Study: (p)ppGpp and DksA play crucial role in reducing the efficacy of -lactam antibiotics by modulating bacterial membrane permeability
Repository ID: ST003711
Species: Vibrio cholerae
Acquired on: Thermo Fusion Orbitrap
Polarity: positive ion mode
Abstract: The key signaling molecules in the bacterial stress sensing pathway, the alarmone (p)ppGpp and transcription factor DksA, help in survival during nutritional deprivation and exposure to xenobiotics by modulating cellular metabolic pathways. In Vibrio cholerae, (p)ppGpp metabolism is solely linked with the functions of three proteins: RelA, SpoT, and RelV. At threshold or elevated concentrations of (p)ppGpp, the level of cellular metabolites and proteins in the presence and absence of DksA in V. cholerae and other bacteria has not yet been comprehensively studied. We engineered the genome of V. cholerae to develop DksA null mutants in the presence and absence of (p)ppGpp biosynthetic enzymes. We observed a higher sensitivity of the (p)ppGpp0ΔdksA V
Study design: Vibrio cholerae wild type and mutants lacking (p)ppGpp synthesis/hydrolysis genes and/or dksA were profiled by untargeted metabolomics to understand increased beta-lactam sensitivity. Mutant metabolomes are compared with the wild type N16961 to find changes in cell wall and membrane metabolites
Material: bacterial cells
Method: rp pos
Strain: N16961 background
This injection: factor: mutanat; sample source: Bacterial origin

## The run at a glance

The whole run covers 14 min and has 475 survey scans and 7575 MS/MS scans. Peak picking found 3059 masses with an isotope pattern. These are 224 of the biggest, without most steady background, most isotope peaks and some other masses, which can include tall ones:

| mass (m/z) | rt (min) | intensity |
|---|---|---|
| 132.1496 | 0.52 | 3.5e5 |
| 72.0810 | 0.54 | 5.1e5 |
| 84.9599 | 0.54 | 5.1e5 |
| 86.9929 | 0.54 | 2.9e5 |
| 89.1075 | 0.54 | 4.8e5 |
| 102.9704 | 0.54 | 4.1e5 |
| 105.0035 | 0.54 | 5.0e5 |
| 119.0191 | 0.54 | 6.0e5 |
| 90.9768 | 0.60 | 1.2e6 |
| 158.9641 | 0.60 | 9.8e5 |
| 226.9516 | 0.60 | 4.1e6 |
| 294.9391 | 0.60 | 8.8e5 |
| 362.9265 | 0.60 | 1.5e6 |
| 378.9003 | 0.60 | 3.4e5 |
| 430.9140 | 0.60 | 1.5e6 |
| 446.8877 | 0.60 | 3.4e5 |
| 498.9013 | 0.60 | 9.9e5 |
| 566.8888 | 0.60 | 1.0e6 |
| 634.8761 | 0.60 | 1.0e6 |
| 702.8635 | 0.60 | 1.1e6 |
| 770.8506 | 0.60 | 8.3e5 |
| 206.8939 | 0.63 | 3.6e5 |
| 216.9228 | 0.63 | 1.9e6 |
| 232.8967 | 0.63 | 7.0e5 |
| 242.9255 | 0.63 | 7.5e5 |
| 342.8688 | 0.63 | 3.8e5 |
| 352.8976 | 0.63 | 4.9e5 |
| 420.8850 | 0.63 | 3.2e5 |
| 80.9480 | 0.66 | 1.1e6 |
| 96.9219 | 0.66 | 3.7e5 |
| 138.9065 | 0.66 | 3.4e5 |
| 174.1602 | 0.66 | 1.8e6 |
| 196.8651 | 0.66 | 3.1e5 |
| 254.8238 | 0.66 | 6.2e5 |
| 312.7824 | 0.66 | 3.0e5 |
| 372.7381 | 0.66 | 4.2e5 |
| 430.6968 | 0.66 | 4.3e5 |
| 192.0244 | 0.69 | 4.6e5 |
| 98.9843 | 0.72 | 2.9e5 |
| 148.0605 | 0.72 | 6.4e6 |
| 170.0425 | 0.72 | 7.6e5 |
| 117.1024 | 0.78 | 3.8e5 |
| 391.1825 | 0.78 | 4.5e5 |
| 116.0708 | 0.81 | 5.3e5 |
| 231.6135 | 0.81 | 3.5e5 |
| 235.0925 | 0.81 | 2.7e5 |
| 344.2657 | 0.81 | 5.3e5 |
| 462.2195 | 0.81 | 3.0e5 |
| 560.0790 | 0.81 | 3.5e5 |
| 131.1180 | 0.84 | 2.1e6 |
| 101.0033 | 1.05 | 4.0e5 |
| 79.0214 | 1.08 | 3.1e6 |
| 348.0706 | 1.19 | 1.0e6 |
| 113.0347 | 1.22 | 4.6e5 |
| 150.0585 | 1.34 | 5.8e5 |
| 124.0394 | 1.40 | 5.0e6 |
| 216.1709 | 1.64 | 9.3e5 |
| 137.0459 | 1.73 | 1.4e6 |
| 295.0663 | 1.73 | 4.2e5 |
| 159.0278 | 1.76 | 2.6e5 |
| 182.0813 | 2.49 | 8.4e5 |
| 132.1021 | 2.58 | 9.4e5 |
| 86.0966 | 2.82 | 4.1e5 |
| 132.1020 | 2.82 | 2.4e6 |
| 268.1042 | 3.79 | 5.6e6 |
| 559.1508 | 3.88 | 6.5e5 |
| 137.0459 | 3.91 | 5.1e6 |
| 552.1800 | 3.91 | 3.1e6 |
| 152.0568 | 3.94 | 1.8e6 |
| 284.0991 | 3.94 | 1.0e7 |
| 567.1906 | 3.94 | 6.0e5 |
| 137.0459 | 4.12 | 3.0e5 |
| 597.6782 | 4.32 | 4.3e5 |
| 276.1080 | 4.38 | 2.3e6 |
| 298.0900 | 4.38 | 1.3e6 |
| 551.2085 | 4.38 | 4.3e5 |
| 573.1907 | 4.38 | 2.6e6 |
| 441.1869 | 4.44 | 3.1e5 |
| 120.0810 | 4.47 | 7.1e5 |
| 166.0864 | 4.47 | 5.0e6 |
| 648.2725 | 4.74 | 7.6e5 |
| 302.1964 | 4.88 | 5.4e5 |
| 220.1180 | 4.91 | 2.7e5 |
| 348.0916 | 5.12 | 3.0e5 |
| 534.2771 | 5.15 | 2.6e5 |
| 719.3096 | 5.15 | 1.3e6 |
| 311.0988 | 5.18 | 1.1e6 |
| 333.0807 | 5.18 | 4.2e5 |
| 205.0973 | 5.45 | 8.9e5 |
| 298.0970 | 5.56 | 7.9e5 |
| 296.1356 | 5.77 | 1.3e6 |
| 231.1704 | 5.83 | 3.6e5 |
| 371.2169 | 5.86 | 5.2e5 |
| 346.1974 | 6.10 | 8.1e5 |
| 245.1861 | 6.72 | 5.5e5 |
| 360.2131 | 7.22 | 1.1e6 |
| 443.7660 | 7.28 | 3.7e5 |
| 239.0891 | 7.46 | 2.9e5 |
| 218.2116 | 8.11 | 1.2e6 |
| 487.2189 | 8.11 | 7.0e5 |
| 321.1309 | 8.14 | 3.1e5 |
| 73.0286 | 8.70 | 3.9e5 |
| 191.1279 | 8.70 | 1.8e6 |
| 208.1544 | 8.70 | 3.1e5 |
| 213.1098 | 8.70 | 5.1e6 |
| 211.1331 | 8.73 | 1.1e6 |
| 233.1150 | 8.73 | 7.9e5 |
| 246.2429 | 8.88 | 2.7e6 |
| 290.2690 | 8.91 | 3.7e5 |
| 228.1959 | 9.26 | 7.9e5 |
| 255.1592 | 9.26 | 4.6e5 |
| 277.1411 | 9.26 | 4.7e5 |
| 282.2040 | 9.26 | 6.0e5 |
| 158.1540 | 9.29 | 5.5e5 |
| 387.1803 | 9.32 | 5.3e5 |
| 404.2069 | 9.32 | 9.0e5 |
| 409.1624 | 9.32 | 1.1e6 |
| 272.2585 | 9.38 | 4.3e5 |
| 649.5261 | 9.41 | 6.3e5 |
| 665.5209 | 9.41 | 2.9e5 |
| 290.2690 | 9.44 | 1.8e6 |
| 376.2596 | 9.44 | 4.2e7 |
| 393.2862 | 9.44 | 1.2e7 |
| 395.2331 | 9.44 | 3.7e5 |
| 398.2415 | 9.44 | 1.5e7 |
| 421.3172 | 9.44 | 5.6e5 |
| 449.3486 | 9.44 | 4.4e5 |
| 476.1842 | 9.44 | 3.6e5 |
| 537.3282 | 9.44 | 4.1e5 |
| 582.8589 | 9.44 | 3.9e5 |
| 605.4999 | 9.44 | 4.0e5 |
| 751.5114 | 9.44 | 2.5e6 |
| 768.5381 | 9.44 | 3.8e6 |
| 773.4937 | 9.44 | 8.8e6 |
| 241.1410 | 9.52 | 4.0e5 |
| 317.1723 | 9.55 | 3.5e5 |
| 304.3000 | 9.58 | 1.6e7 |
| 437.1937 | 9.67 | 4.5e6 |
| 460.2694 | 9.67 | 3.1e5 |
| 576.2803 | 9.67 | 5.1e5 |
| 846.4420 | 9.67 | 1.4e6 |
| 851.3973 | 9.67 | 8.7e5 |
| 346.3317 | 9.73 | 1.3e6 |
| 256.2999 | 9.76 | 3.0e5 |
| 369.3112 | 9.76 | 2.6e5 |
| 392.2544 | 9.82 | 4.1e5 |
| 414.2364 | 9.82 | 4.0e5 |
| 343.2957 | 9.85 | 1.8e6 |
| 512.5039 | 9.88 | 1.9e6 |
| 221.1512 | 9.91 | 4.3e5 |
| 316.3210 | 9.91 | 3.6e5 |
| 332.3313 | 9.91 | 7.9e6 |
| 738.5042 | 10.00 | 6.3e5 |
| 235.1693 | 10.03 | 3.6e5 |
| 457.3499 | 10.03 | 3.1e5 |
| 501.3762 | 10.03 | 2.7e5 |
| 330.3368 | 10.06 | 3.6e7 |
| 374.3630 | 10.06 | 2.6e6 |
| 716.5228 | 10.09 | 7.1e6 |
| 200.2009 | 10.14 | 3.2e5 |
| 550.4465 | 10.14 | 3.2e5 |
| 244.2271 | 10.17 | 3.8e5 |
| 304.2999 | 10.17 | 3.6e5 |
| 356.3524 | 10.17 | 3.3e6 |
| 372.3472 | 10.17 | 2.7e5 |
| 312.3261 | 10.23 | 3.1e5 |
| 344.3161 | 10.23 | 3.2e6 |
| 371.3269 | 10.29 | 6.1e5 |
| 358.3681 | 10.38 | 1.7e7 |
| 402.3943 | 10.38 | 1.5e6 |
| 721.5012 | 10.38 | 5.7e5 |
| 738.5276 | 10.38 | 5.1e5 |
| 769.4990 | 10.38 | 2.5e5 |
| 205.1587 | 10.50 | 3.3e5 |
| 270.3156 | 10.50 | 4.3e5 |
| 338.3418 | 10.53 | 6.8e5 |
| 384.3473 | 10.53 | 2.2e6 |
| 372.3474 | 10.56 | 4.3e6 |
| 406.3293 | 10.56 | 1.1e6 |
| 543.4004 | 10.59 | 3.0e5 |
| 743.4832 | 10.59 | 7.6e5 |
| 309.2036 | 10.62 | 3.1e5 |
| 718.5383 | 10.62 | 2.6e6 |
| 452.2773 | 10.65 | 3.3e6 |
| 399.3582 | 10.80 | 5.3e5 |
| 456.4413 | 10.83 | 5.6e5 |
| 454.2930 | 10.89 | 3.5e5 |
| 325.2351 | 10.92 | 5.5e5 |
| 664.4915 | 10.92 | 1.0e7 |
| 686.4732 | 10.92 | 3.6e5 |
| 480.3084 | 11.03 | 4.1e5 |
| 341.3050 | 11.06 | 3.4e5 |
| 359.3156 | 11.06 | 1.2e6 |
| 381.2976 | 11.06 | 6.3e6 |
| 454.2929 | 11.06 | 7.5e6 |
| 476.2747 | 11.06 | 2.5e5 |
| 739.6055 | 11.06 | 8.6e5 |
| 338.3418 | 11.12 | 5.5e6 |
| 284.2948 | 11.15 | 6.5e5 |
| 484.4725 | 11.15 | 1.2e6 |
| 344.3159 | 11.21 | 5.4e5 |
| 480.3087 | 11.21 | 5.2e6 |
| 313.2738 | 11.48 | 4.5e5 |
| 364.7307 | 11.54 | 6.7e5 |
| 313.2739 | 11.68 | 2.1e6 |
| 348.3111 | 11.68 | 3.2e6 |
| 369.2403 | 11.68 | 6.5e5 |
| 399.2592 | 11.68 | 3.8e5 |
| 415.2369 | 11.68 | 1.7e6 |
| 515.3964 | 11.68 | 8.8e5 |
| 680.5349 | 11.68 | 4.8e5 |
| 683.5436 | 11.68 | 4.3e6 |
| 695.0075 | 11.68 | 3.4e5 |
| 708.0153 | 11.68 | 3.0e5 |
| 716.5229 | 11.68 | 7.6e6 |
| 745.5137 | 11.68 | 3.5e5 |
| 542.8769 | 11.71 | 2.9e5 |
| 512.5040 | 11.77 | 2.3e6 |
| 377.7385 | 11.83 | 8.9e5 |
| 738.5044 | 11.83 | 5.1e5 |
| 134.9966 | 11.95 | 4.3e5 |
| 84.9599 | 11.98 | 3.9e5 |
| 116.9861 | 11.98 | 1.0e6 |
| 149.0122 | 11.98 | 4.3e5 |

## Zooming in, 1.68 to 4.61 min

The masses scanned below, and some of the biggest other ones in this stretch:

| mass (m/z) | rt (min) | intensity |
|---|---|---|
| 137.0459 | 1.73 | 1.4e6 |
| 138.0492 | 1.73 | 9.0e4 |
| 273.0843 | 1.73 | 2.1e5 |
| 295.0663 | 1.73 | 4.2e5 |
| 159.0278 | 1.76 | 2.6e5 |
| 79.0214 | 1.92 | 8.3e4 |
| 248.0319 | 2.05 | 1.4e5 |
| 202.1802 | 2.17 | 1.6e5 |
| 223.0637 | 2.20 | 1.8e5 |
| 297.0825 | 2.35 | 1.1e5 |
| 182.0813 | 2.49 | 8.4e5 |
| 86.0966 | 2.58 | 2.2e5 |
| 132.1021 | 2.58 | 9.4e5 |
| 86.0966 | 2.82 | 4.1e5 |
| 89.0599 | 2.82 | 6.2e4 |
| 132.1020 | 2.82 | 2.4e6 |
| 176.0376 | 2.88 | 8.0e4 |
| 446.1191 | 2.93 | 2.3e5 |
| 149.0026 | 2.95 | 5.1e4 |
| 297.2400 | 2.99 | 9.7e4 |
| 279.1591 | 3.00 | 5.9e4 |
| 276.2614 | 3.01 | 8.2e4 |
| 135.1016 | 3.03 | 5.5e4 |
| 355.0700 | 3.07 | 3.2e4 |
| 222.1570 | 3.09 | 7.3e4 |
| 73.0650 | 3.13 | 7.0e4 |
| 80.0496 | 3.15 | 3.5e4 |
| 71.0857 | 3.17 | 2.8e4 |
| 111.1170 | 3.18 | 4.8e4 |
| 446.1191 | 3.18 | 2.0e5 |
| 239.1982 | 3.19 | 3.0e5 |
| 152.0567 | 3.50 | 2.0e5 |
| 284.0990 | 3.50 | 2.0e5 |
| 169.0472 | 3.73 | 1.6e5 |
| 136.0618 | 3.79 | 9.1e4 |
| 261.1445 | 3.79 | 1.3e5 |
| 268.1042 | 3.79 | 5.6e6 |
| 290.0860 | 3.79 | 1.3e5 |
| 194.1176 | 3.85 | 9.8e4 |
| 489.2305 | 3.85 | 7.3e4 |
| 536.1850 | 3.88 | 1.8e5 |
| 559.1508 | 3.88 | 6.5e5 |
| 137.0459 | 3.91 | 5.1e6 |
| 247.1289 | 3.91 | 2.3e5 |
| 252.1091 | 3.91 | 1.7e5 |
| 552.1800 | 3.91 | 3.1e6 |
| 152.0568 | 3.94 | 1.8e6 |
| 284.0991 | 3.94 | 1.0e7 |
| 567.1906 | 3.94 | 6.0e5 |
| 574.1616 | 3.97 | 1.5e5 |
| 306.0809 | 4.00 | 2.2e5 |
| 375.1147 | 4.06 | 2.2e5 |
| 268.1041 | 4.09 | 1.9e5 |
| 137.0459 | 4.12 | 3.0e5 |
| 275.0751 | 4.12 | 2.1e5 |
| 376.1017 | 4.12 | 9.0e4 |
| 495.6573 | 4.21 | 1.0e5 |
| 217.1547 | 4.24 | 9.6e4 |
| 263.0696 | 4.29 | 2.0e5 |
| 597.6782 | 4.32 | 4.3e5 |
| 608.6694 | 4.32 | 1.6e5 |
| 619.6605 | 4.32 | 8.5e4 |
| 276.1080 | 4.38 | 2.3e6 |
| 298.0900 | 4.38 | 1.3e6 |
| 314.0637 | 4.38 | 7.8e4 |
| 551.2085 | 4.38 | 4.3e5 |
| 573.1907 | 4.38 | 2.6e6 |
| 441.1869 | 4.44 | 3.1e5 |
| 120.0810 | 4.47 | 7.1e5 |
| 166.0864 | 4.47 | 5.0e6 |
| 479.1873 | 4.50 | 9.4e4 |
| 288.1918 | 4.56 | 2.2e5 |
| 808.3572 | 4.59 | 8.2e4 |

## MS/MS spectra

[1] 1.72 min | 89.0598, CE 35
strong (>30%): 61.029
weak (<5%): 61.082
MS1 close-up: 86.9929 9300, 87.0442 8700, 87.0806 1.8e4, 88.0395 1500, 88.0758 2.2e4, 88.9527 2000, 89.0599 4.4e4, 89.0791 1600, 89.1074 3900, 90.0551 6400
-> [M+H]+ of C4H8O2; best candidate, uncertain: Ethyl acetate, CCOC(C)=O. A better scan would help confirm this. Estimated probability 0.54.
Fragment ions: 61.029 C2H5O2+ (loss of C2H4)
Chance of each structure for C4H8O2 [M+H]+: Ethyl acetate, CCOC(C)=O (0.54); Isopropyl formate, CC(C)OC=O (0.09); none of these (0.37)

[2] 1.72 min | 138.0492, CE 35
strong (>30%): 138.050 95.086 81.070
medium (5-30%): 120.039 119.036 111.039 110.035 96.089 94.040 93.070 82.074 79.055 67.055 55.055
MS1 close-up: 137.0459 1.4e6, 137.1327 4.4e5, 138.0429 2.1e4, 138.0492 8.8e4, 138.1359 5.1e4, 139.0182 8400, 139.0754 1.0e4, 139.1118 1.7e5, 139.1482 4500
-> The ion is C5H5N4O+. The selected precursor is its M+1 isotope peak.

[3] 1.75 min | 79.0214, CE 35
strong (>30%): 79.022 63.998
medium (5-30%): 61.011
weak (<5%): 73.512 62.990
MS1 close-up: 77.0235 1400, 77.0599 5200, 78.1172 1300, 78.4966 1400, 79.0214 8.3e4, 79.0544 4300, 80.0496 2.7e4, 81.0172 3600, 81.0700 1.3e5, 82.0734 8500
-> C2H6OS, seen as [M+H]+; assigned to Dimethyl sulfoxide, C[S+](C)[O-]. Estimated probability 0.91.
Fragment ions: 61.011 C2H5S+ (loss of H2O); 62.990 CH3OS+ (loss of CH4); 79.022 precursor
Chance of each structure for C2H6OS [M+H]+: Dimethyl sulfoxide, C[S+](C)[O-] (0.91); none of these (0.09)

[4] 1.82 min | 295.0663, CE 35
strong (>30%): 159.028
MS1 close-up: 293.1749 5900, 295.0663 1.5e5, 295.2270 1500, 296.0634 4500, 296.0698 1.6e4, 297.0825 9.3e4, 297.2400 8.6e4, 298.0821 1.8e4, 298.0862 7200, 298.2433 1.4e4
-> The ion is C10H8N8NaO2+. Another ion of the same compound would help confirm this. Estimated probability 0.96.
Fragment ions: 159.028 C5H4N4NaO+

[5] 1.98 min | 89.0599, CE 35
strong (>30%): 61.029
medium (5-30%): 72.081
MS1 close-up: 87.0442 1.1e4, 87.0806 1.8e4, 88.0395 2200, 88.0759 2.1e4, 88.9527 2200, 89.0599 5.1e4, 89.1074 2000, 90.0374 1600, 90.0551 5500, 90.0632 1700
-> The ion is C4H9O2+. Estimated probability 1.00.
Fragment ions: 61.029 C2H5O2+ (loss of C2H4)
Chance of each structure for C4H8O2 [M+H]+: Ethyl acetate, CCOC(C)=O (0.14); none of these (0.86)

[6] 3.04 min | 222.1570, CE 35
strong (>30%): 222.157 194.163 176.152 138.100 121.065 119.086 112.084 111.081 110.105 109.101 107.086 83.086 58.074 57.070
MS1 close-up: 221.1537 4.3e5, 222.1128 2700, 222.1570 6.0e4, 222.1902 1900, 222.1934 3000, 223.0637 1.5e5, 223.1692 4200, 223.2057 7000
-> The ion is C14H21O2+. The selected precursor is its M+1 isotope peak.

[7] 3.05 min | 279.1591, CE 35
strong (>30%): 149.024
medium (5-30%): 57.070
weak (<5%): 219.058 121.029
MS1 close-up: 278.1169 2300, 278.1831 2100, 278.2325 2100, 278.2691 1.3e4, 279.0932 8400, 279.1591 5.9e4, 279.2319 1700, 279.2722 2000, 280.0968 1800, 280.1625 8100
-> Likely Dibutyl phthalate, CCCCOC(=O)c1ccccc1C(=O)OCCCC or a close isomer (C16H22O4, [M+H]+). Estimated probability 0.82. Likely class: Benzene and substituted derivatives.
Fragment ions: 57.070 C4H9+; 121.029 C7H5O2+; 149.024 C8H5O3+

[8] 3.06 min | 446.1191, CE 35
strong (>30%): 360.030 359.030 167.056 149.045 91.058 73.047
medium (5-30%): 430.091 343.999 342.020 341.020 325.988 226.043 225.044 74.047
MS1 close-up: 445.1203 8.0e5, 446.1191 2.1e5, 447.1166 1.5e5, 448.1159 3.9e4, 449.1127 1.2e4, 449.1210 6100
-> Likely siloxane background ion. Estimated probability 0.95.

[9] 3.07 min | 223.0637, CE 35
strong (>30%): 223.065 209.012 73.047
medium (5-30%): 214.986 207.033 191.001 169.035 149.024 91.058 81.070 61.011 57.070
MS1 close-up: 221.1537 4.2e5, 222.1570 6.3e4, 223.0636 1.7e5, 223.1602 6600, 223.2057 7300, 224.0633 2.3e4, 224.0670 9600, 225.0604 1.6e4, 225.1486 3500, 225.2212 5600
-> Likely metal adduct ion. Estimated probability 0.55.

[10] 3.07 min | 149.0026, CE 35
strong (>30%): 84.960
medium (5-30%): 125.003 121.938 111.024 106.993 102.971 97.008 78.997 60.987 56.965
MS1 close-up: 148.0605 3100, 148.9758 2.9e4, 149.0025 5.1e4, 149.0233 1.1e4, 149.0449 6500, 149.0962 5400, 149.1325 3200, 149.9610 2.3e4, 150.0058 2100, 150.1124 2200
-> Likely calcium adduct ion: CaC5H5N2O+. Estimated probability 0.70. The spectrum may be mixed.

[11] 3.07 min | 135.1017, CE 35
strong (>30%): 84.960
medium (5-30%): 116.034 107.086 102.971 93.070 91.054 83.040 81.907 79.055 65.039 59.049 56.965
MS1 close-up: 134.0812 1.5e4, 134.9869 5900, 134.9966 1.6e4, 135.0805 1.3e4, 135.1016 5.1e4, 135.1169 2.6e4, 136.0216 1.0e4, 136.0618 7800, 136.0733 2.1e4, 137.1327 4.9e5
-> Ion formula probably C6H15O3+. Some main peaks are unassigned, so the spectrum may be mixed. The spectrum may be mixed.

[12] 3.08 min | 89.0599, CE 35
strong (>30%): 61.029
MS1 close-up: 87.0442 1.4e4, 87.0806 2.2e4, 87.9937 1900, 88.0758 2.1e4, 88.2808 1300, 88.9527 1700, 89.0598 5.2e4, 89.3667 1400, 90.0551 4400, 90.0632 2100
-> C4H9O2+; most likely C4H8O2 as [M+H]+. No structure assigned. Estimated probability 0.74.
Fragment ions: 61.029 C2H5O2+ (loss of C2H4)
Chance of each structure for C4H8O2 [M+H]+: Ethyl acetate, CCOC(C)=O (0.36); Isopropyl formate, CC(C)OC=O (0.08); none of these (0.56)

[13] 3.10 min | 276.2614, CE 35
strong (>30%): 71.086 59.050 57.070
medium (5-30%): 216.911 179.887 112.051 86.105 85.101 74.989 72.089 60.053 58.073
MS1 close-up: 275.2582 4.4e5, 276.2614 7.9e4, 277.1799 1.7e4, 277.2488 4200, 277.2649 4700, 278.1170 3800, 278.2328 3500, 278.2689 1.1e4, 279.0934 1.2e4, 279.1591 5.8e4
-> C16H35O3+; most likely C16H34O3 as [M+H]+. No structure assigned. The selected precursor is its M+1 isotope peak. Estimated probability 0.92.

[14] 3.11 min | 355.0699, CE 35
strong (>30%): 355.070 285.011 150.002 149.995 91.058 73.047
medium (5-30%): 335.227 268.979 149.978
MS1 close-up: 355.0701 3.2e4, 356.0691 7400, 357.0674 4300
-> Likely siloxane background ion. Estimated probability 0.95.

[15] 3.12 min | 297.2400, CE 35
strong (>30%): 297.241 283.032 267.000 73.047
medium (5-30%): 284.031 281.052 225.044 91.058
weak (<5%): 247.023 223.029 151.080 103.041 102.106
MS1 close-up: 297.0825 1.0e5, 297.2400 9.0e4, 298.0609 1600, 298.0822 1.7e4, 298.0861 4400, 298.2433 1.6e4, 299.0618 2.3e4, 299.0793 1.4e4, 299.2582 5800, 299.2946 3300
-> The ion is C16H34NaO3+. Another ion of the same compound would help confirm this. Some main peaks are unassigned, so the spectrum may be mixed. The spectrum may be mixed.

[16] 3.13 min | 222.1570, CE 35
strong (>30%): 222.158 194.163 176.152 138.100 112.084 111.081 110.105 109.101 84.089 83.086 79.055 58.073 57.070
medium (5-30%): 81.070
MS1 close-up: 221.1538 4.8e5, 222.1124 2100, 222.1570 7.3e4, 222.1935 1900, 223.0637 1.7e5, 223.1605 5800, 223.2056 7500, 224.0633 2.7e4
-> The ion is C14H21O2+. The selected precursor is its M+1 isotope peak.

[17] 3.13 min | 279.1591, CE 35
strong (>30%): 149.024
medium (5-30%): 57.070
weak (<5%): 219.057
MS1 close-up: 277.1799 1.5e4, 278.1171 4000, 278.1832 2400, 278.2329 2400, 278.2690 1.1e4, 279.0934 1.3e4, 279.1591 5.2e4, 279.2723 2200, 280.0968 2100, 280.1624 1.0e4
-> Likely Dibutyl phthalate, CCCCOC(=O)c1ccccc1C(=O)OCCCC or a close isomer (C16H22O4, [M+H]+). Estimated probability 0.82. Likely class: Benzene and substituted derivatives.
Fragment ions: 57.070 C4H9+; 149.024 C8H5O3+

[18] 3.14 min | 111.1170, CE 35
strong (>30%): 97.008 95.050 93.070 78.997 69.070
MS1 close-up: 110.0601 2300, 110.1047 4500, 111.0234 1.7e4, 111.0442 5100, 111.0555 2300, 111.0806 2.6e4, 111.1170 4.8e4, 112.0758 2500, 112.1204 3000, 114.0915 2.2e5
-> The ion is C8H15+. The spectrum may be mixed.

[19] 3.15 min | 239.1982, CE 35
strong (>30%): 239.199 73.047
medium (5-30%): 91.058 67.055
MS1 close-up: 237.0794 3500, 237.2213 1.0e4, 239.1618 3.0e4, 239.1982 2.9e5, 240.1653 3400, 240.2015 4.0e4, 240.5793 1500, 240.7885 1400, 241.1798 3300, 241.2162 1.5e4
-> Likely siloxane background ion. A better scan would help confirm this. Estimated probability 0.93.

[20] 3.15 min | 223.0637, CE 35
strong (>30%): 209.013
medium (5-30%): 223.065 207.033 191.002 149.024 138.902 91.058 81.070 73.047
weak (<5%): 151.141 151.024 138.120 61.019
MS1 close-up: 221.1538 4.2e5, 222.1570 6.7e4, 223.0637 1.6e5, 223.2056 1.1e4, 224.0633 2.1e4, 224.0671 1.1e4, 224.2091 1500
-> Likely metal adduct ion. Estimated probability 0.55.

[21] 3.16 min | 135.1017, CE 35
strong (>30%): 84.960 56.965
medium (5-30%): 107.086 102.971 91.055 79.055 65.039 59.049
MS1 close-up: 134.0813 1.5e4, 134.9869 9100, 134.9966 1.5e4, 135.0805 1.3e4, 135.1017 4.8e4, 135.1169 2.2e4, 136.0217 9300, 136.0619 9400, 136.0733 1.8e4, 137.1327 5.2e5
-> Ion formula probably C6H15O3+. Some main peaks are unassigned, so the spectrum may be mixed. The spectrum may be mixed.

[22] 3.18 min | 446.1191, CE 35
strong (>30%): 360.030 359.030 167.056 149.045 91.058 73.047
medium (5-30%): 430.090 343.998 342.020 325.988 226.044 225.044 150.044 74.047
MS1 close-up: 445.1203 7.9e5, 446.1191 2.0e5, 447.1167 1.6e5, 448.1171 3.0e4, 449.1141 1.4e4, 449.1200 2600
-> Likely siloxane background ion. Estimated probability 0.95.

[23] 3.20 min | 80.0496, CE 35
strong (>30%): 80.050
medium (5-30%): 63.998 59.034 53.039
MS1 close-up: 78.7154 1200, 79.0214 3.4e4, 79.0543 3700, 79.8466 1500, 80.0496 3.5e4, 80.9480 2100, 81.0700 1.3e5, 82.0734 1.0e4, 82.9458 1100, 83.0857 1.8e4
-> Ion formula probably C5H6N+. May be an in-source fragment.

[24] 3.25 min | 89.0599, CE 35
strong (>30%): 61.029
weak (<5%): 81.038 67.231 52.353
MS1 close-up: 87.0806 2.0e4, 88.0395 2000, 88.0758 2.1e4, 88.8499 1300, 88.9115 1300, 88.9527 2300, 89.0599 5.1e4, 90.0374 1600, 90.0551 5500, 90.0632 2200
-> [M+H]+ of C4H8O2; best candidate, uncertain: Ethyl acetate, CCOC(C)=O. A better scan would help confirm this. Estimated probability 0.54.
Fragment ions: 61.029 C2H5O2+ (loss of C2H4)
Chance of each structure for C4H8O2 [M+H]+: Ethyl acetate, CCOC(C)=O (0.54); Isopropyl formate, CC(C)OC=O (0.07); 1,3-Dioxane, C1COCOC1 (0.03); none of these (0.36)

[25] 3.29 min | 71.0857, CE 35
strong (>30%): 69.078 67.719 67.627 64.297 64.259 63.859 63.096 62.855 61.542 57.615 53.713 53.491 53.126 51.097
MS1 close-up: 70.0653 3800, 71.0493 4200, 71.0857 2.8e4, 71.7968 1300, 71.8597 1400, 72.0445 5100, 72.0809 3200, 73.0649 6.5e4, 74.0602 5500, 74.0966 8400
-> The ion is C5H11+. May be an in-source fragment. Some main peaks are unassigned, so the spectrum may be mixed.

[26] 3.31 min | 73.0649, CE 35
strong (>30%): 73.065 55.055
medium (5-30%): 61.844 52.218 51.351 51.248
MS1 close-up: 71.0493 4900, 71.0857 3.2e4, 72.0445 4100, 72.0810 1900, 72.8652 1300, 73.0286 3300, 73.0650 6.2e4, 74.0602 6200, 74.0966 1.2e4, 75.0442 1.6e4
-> The ion is C4H9O+. A better scan would help confirm this. Estimated probability 0.97.
Fragment ions: 55.055 C4H7+ (loss of H2O); 73.065 precursor
Chance of each structure for C4H8O [M+H]+: 2-methylpropanal, CC(C)C=O (0.13); Butanone, CCC(C)=O (0.07); Butanal, CCCC=O (0.03); none of these (0.77)

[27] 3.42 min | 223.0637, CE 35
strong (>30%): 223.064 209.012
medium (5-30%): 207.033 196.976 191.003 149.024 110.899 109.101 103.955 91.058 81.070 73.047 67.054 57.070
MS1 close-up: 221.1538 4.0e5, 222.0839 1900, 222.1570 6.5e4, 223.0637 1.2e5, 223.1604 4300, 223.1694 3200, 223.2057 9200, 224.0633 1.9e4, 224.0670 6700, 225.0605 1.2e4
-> Likely metal adduct ion. Estimated probability 0.55.

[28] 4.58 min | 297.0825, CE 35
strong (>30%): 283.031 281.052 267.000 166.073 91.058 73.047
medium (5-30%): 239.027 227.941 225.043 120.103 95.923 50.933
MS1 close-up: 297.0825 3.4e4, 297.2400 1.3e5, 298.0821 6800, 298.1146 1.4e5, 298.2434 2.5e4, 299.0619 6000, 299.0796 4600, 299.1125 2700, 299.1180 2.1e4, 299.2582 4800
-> Low-mass fragments fit 166.073 C6H8N5O+. The spectrum may be mixed.

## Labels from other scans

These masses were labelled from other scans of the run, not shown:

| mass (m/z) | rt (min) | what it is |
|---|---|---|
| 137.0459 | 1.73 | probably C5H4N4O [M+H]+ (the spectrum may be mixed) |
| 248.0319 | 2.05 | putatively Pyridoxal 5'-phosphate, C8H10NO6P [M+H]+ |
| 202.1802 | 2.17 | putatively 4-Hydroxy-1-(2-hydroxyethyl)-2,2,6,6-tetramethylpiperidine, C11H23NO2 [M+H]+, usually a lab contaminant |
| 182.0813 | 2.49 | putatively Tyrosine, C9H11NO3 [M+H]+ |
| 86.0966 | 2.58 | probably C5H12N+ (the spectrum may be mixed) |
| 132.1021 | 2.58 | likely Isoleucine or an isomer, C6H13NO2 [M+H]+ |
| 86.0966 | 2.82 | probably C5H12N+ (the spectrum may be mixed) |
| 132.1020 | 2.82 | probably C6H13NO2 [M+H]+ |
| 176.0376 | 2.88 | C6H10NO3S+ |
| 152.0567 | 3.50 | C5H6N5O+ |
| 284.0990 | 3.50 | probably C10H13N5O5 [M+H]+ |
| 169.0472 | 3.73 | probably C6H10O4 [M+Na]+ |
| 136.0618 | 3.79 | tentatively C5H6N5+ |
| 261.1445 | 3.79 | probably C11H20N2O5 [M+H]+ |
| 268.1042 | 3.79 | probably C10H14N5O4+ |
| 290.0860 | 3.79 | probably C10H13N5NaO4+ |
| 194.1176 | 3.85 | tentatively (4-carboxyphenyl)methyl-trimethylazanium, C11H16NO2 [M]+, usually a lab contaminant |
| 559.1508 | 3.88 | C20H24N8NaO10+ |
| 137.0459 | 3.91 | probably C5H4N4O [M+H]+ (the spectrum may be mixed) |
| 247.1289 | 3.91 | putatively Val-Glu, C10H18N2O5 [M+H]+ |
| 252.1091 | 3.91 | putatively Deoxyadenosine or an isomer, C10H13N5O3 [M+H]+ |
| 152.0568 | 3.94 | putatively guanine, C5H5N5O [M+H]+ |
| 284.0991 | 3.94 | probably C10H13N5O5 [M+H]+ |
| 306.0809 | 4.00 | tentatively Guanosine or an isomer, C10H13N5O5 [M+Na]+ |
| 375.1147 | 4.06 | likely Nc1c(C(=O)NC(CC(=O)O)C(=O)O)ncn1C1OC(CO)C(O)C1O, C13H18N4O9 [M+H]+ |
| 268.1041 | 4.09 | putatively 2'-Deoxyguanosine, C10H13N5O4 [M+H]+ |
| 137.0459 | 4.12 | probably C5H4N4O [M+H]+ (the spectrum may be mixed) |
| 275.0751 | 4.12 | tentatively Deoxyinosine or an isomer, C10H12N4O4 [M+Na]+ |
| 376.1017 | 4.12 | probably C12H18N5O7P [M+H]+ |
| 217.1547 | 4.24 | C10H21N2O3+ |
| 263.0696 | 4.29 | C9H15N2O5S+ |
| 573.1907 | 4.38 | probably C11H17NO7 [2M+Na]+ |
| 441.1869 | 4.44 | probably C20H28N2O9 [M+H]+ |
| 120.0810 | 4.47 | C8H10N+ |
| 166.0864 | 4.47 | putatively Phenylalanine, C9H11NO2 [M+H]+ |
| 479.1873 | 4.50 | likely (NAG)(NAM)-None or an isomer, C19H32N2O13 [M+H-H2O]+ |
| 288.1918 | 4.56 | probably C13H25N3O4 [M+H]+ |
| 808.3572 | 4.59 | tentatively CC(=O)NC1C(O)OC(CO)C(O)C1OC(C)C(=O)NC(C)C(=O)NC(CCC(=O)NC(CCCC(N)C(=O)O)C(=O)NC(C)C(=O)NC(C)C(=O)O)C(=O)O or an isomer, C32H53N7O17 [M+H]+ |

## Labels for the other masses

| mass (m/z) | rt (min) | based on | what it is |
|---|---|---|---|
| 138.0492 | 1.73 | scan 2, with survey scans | probably an isotope peak of 137.0459 |
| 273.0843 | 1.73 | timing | probably [2M+H]+ of the molecule that gives 137.0459 (C5H4N4O) |
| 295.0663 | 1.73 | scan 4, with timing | probably [2M+Na]+ of the molecule that gives 137.0459 (C5H4N4O) |
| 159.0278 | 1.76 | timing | probably [M+Na]+ of the molecule that gives 137.0459 (C5H4N4O) |
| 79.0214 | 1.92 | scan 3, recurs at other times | Dimethyl sulfoxide, C2H6OS [M+H]+, usually a lab contaminant (perhaps background, or a peak's tail) |
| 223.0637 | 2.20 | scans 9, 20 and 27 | probably a metal adduct ion |
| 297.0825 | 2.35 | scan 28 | not assigned |
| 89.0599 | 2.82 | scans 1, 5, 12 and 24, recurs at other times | tentatively Ethyl acetate, C4H8O2 [M+H]+, usually a lab contaminant (perhaps background, or a peak's tail) |
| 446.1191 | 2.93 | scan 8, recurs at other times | probably a siloxane background ion (perhaps background, or a peak's tail) |
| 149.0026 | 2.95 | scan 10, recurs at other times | probably a calcium adduct ion (perhaps background, or a peak's tail) |
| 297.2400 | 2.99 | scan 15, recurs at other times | probably C16H34NaO3+ (the spectrum may be mixed) (perhaps background, or a peak's tail) |
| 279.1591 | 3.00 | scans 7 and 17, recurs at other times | likely Dibutyl phthalate or an isomer, C16H22O4 [M+H]+, usually a lab contaminant (perhaps background, or a peak's tail) |
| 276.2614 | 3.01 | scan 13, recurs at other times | perhaps an isotope peak of C16H35O3+ (perhaps background, or a peak's tail) |
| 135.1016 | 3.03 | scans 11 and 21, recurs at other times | tentatively C6H15O3+ (the spectrum may be mixed) (perhaps background, or a peak's tail) |
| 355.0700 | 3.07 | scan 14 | probably a siloxane background ion |
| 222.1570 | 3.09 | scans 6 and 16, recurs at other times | perhaps an isotope peak of C14H21O2+ (perhaps background, or a peak's tail) |
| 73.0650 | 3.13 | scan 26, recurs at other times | probably C4H9O+ (perhaps background, or a peak's tail) |
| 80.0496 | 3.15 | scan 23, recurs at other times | tentatively C5H6N+ (perhaps background, or a peak's tail) |
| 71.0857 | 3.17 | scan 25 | probably C5H11+ (the spectrum may be mixed) |
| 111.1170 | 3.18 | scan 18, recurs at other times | probably C8H15+ (the spectrum may be mixed) (perhaps background, or a peak's tail) |
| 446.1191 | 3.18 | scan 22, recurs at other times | probably a siloxane background ion (perhaps background, or a peak's tail) |
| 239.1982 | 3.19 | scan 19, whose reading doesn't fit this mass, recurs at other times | not assigned (perhaps background, or a peak's tail) |
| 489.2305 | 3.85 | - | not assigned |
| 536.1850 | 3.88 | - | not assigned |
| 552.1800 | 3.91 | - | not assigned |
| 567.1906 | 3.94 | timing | probably [2M+H]+ of the molecule that gives 284.0991 (C10H13N5O5) |
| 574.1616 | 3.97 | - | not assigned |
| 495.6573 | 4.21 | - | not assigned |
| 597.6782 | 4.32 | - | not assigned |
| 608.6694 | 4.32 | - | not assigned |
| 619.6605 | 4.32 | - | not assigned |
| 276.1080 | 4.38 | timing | probably [M+H]+ of the molecule that gives 573.1907 (C11H17NO7) |
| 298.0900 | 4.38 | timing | probably [M+Na]+ of the molecule that gives 573.1907 (C11H17NO7) |
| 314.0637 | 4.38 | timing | probably [M+K]+ of the molecule that gives 573.1907 (C11H17NO7) |
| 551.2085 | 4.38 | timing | probably [2M+H]+ of the molecule that gives 573.1907 (C11H17NO7) |

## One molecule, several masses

- At 1.73 min, 4 masses probably come from one molecule, C5H4N4O: 137.0459 [M+H]+, 159.0278 [M+Na]+, 273.0843 [2M+H]+ and 295.0663 [2M+Na]+.
- At 3.94 min, 2 masses probably come from one molecule, C10H13N5O5: 284.0991 [M+H]+ and 567.1906 [2M+H]+.
- At 4.38 min, 5 masses probably come from one molecule, C11H17NO7: 573.1907 [2M+Na]+, 276.1080 [M+H]+, 298.0900 [M+Na]+, 314.0637 [M+K]+ and 551.2085 [2M+H]+.